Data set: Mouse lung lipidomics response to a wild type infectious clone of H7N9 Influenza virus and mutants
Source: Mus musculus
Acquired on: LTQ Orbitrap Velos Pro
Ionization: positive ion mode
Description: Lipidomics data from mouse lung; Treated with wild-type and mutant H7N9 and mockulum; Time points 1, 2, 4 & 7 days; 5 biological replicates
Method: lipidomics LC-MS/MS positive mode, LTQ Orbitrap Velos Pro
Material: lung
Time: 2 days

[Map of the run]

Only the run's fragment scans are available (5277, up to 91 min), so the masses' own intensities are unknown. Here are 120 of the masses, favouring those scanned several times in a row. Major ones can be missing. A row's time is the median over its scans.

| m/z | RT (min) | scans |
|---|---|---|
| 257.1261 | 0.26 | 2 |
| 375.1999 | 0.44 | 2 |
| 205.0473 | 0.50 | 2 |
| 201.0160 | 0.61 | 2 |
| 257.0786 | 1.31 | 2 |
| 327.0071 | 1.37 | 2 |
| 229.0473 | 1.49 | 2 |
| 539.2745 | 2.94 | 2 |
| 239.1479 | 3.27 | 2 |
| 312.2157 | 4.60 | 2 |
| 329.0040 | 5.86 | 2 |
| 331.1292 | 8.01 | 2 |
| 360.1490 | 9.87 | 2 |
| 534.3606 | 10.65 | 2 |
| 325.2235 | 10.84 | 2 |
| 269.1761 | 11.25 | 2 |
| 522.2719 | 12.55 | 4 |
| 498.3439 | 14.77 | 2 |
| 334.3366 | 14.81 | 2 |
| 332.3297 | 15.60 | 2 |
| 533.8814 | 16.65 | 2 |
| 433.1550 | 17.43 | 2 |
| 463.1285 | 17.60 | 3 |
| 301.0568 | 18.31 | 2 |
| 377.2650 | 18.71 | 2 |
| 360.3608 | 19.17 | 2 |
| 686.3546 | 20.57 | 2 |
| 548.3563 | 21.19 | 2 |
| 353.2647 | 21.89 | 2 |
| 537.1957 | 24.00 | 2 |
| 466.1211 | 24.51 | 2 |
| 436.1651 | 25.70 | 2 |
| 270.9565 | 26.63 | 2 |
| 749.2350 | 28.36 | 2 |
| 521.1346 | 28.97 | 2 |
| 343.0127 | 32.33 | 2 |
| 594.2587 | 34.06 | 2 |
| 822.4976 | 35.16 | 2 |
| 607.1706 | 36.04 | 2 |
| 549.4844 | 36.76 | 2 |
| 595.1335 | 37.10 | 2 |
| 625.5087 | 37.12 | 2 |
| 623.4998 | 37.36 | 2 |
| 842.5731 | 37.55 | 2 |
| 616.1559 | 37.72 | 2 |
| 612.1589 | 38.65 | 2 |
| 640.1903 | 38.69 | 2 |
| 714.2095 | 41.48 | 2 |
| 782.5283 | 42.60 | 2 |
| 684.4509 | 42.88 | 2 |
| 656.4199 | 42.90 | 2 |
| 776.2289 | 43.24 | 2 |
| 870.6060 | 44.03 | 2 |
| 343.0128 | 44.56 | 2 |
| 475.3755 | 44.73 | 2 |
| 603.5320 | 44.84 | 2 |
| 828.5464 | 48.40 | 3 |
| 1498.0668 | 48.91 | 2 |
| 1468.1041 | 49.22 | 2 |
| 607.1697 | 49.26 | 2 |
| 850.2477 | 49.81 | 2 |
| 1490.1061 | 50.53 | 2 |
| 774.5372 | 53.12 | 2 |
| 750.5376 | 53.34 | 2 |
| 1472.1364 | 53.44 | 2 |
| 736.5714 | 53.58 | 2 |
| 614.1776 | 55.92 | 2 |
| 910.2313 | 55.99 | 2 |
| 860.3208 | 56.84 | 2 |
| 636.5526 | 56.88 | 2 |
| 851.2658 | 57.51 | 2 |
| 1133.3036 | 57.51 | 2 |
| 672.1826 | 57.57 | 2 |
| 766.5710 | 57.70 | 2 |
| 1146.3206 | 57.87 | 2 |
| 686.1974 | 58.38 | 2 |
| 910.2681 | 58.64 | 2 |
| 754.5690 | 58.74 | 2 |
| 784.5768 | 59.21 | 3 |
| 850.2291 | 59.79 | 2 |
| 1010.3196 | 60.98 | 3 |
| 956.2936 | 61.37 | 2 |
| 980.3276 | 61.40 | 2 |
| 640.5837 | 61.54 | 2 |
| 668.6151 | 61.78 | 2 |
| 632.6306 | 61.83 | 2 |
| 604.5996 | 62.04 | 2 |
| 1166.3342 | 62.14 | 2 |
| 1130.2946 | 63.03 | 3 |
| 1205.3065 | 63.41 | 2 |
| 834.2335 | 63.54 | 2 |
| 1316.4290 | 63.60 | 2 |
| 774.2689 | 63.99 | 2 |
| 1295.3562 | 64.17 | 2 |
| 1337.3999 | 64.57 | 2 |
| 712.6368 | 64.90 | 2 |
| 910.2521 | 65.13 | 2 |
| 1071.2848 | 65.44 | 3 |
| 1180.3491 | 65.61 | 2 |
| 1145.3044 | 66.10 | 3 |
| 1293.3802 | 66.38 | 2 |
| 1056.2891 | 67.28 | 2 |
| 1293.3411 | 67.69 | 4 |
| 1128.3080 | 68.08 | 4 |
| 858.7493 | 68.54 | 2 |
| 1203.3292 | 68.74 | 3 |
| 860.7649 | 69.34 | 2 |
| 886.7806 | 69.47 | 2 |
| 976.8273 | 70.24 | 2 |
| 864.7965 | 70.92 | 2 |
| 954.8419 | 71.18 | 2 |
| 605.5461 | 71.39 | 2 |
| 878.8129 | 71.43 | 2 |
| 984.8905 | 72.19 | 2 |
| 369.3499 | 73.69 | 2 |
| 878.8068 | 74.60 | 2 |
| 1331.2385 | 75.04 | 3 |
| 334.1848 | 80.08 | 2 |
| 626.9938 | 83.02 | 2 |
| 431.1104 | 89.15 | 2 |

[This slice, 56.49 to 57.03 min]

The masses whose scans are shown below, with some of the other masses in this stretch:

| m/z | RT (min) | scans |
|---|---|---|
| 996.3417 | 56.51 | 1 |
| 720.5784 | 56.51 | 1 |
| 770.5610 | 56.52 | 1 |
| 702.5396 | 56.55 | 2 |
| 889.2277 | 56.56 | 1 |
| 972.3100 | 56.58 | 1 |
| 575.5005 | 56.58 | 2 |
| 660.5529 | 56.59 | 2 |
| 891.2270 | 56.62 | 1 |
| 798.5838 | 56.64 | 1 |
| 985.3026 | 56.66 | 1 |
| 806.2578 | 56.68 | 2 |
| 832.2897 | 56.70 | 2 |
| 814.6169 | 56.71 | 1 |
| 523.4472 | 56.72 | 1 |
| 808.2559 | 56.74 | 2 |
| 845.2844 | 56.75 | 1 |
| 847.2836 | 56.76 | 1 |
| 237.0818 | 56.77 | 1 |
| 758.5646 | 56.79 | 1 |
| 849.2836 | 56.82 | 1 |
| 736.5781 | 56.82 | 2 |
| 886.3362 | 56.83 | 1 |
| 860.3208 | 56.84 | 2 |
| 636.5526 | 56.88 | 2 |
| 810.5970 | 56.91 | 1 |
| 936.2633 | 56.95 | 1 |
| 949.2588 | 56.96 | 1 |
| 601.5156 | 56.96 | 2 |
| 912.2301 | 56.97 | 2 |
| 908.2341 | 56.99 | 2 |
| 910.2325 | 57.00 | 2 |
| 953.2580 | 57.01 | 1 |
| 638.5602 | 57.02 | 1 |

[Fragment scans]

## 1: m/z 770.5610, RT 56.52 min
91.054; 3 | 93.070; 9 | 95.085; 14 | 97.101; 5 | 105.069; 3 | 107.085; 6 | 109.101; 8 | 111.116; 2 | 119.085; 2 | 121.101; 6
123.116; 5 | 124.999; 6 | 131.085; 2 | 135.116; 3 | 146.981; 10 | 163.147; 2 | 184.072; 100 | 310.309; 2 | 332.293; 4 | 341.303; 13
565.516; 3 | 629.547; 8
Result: Ion formula probably C43H81NO8P+. A better scan would help confirm this. (p = 0.76).
Peaks:
- 629.547 = C41H73O4+
- 341.303 = C21H41O3+
- 184.072 = C5H15NO4P+
- 124.999 = C2H6O4P+
- 123.116 = C9H15+
- 121.101 = C9H13+
- 109.101 = C8H13+
- 107.085 = C8H11+
- 97.101 = C7H13+
- 95.085 = C7H11+
- 93.070 = C7H9+

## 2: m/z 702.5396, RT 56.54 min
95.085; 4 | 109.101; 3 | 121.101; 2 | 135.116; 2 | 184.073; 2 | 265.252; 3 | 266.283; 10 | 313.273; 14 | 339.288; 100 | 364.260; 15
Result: C39H77NO7P+; most likely C39H76NO7P as [M+H]+. No structure assigned. (p = 0.99).
Peaks:
- 364.260 = C18H39NO4P+
- 339.288 = C21H39O3+
- 313.273 = C19H37O3+
- 266.283 = C18H36N+

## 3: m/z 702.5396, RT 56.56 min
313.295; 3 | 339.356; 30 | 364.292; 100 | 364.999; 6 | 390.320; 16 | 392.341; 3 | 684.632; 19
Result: The ion is C39H77NO7P+. A better scan would help confirm this.

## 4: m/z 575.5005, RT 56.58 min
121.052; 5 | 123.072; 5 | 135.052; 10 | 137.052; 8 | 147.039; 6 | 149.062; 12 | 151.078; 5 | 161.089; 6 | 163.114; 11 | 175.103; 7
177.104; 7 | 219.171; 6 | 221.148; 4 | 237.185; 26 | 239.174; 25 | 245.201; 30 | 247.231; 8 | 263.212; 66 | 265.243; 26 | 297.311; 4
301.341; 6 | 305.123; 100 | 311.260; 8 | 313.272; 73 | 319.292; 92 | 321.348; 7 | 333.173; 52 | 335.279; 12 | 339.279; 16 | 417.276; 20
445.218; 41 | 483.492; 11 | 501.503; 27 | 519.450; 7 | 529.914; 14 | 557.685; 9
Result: Ion formula probably C37H67O4+. Some main peaks are unassigned, so the spectrum may be mixed.

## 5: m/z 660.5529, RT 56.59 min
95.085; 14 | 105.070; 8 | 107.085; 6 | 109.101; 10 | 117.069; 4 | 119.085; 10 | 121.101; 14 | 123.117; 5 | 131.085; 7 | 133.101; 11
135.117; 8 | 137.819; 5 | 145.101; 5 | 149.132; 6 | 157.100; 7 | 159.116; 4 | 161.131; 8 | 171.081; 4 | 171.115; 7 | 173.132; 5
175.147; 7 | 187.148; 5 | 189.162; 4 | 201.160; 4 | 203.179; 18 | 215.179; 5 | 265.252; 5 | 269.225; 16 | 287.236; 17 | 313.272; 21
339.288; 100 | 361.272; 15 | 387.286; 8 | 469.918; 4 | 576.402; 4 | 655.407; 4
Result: Ion formula probably C41H74NO5+.
Peaks:
- 361.272 = C23H37O3+
- 339.288 = C21H39O3+
- 313.272 = C19H37O3+
- 287.236 = C20H31O+
- 269.225 = C20H29+
- 265.252 = C18H33O+
- 215.179 = C16H23+
- 203.179 = C15H23+
- 187.148 = C14H19+
- 175.147 = C13H19+
- 173.132 = C13H17+
- 161.131 = C12H17+
- 159.116 = C12H15+
- 157.100 = C12H13+
- 149.132 = C11H17+
- 145.101 = C11H13+
- 135.117 = C10H15+
- 133.101 = C10H13+
- 131.085 = C10H11+
- 123.117 = C9H15+
- 121.101 = C9H13+
- 119.085 = C9H11+
- 117.069 = C9H9+
- 109.101 = C8H13+
- 107.085 = C8H11+
- 105.070 = C8H9+
- 95.085 = C7H11+

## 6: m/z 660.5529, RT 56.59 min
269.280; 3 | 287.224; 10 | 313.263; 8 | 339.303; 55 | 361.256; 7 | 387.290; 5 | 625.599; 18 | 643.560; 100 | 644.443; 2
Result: Ion formula probably C41H74NO5+.

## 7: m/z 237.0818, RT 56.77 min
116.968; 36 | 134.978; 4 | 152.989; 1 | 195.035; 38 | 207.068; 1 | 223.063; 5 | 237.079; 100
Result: Reads as inorganic or metal-containing ion. (p = 0.93)

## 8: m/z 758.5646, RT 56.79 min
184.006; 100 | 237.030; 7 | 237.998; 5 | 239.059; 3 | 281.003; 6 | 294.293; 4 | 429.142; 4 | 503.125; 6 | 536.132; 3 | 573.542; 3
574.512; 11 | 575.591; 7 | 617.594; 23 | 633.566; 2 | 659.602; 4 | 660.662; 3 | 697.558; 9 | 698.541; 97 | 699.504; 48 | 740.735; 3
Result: Ion formula probably C42H81NO8P+. A better scan would help confirm this.

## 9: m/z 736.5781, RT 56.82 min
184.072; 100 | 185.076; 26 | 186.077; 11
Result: A weak lead: PC O-32:0;O, C40H82NO8P, [M+H]+. (p = 0.83).
Peaks:
- 184.072 = C5H15NO4P+

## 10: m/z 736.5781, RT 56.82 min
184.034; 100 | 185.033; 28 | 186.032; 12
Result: Ion formula probably C40H83NO8P+. A better scan would help confirm this.

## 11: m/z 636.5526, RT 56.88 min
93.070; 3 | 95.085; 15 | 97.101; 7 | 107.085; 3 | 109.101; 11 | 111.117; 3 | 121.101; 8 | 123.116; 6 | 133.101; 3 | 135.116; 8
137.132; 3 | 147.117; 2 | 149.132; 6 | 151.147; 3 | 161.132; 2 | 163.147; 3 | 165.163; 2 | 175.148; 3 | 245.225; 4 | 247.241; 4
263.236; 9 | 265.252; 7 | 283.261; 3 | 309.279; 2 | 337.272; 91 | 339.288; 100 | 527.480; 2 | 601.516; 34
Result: Fragments are those of a diacylglycerol. Mass fits DG 18:1_18:2, C39H70O5, as [M+NH4]+.
Peaks:
- 601.516 = C39H69O4+ loss of H2O + NH3
- 339.288 = C21H39O3+
- 337.272 = C21H37O3+
- 265.252 = C18H33O+
- 263.236 = C18H31O+
- 245.225 = C18H29+
- 149.132 = C11H17+
- 135.116 = C10H15+
- 123.116 = C9H15+
- 121.101 = C9H13+
- 109.101 = C8H13+
- 97.101 = C7H13+
- 95.085 = C7H11+

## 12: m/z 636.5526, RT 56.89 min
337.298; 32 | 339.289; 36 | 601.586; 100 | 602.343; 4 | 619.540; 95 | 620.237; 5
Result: The ion is C39H74NO5+. A better scan would help confirm this. Some main peaks are unassigned, so the spectrum may be mixed.

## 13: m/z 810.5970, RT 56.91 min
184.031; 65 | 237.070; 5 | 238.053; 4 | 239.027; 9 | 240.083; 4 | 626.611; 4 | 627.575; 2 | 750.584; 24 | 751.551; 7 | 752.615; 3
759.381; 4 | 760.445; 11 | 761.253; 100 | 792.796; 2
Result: Ion formula probably C46H85NO8P+.

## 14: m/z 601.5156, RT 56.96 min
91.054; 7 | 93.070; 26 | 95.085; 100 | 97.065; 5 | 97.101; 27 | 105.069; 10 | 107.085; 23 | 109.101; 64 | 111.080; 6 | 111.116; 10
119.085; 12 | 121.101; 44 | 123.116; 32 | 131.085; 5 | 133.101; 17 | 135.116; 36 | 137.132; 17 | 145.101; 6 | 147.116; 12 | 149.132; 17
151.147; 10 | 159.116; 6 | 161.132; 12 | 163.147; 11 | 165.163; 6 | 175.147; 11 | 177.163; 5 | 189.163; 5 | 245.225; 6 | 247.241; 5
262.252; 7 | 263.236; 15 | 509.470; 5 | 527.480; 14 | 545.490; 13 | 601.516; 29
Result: Elutes with scan 11, and together they fit one molecule, C39H70O5, as [M+NH4]+ there and [M+H-H2O]+ here. The ion is then C39H69O4+.
Peaks:
- 601.516 = C39H69O4+ precursor
- 545.490 = C36H65O3+ loss of C3H4O
- 527.480 = C36H63O2+ loss of C3H6O2
- 509.470 = C36H61O+ loss of C3H8O3
- 263.236 = C18H31O+
- 247.241 = C18H31+
- 245.225 = C18H29+
- 189.163 = C14H21+
- 177.163 = C13H21+
- 175.147 = C13H19+
- 165.163 = C12H21+
- 163.147 = C12H19+
- 161.132 = C12H17+
- 159.116 = C12H15+
- 151.147 = C11H19+
- 149.132 = C11H17+
- 147.116 = C11H15+
- 145.101 = C11H13+
- 137.132 = C10H17+
- 135.116 = C10H15+
- 133.101 = C10H13+
- 131.085 = C10H11+
- 123.116 = C9H15+
- 121.101 = C9H13+
- 119.085 = C9H11+
- 111.116 = C8H15+
- 111.080 = C7H11O+
- 109.101 = C8H13+
- 107.085 = C8H11+
- 105.069 = C8H9+
- 97.101 = C7H13+
- 97.065 = C6H9O+
- 95.085 = C7H11+
- 93.070 = C7H9+
- 91.054 = C7H7+

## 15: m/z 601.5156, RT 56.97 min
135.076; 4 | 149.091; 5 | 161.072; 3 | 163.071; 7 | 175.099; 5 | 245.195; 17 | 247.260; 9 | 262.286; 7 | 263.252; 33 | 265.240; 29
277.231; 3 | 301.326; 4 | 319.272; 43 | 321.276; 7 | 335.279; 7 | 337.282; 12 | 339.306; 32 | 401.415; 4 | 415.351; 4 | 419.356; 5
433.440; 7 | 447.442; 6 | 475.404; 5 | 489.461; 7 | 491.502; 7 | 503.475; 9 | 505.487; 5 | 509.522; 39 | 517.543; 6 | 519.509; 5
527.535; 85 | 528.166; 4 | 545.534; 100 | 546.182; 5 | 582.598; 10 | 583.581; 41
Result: Elutes with scan 11, and the two masses fit one molecule, C39H70O5, as [M+NH4]+ there and [M+H-H2O]+ here. The ion is then C39H69O4+.

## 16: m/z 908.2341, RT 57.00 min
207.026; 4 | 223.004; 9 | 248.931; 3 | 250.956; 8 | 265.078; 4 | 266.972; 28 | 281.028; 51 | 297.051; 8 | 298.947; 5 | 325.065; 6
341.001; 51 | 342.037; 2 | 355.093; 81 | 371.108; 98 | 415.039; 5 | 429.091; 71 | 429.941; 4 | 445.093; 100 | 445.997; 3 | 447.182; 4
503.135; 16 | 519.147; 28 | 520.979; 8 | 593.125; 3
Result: Reads as siloxane background ion. A better scan would help confirm this. (p = 0.93)

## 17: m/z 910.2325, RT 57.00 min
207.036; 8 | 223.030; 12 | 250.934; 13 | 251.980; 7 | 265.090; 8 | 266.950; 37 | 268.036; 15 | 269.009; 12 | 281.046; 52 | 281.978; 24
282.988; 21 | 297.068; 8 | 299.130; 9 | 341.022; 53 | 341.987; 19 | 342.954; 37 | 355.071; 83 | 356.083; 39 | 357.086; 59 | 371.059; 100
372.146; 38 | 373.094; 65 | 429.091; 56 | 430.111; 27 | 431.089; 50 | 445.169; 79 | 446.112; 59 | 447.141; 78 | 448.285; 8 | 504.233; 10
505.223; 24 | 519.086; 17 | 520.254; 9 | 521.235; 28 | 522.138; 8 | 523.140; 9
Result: Reads as siloxane background ion. A better scan would help confirm this. (p = 0.93)

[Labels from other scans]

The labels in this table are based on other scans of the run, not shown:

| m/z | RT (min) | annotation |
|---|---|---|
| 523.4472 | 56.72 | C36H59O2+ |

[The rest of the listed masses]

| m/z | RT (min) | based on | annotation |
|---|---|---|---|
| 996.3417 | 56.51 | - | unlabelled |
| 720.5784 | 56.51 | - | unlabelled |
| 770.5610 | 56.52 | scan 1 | tentatively C43H81NO8P+ |
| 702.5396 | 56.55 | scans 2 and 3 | probably C39H76NO7P [M+H]+ |
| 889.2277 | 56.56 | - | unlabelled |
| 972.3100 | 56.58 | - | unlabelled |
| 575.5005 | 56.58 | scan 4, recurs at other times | tentatively C37H67O4+ (the spectrum may be mixed) (perhaps background, or a peak's tail) |
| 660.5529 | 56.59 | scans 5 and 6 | tentatively C41H74NO5+ |
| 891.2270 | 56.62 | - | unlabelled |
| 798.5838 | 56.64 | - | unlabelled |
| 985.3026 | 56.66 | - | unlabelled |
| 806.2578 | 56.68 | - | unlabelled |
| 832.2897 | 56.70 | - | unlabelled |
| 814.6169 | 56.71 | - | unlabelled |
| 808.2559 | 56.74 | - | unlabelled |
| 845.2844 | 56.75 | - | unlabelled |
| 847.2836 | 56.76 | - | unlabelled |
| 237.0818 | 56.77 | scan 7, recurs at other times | probably an inorganic or metal-containing ion (perhaps background, or a peak's tail) |
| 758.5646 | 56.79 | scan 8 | tentatively C42H81NO8P+ |
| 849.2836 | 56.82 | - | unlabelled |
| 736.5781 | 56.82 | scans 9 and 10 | tentatively PC O-32:0;O, C40H82NO8P [M+H]+ |
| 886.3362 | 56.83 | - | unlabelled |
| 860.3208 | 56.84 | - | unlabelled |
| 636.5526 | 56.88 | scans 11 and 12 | DG 18:1_18:2, C39H70O5 [M+NH4]+ |
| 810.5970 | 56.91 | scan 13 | tentatively C46H85NO8P+ |
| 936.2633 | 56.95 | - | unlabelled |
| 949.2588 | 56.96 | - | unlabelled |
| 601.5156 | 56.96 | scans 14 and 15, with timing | probably [M+H-H2O]+ of the molecule that gives 636.5526 (DG 18:1_18:2) |
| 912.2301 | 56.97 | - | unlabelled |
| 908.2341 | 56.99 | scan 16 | probably a siloxane background ion |
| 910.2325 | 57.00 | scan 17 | probably a siloxane background ion |
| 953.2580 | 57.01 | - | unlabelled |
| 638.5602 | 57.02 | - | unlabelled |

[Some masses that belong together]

- At 56.88 min, 2 masses probably come from one molecule, DG 18:1_18:2 (C39H70O5): 636.5526 [M+NH4]+ and 601.5156 [M+H-H2O]+.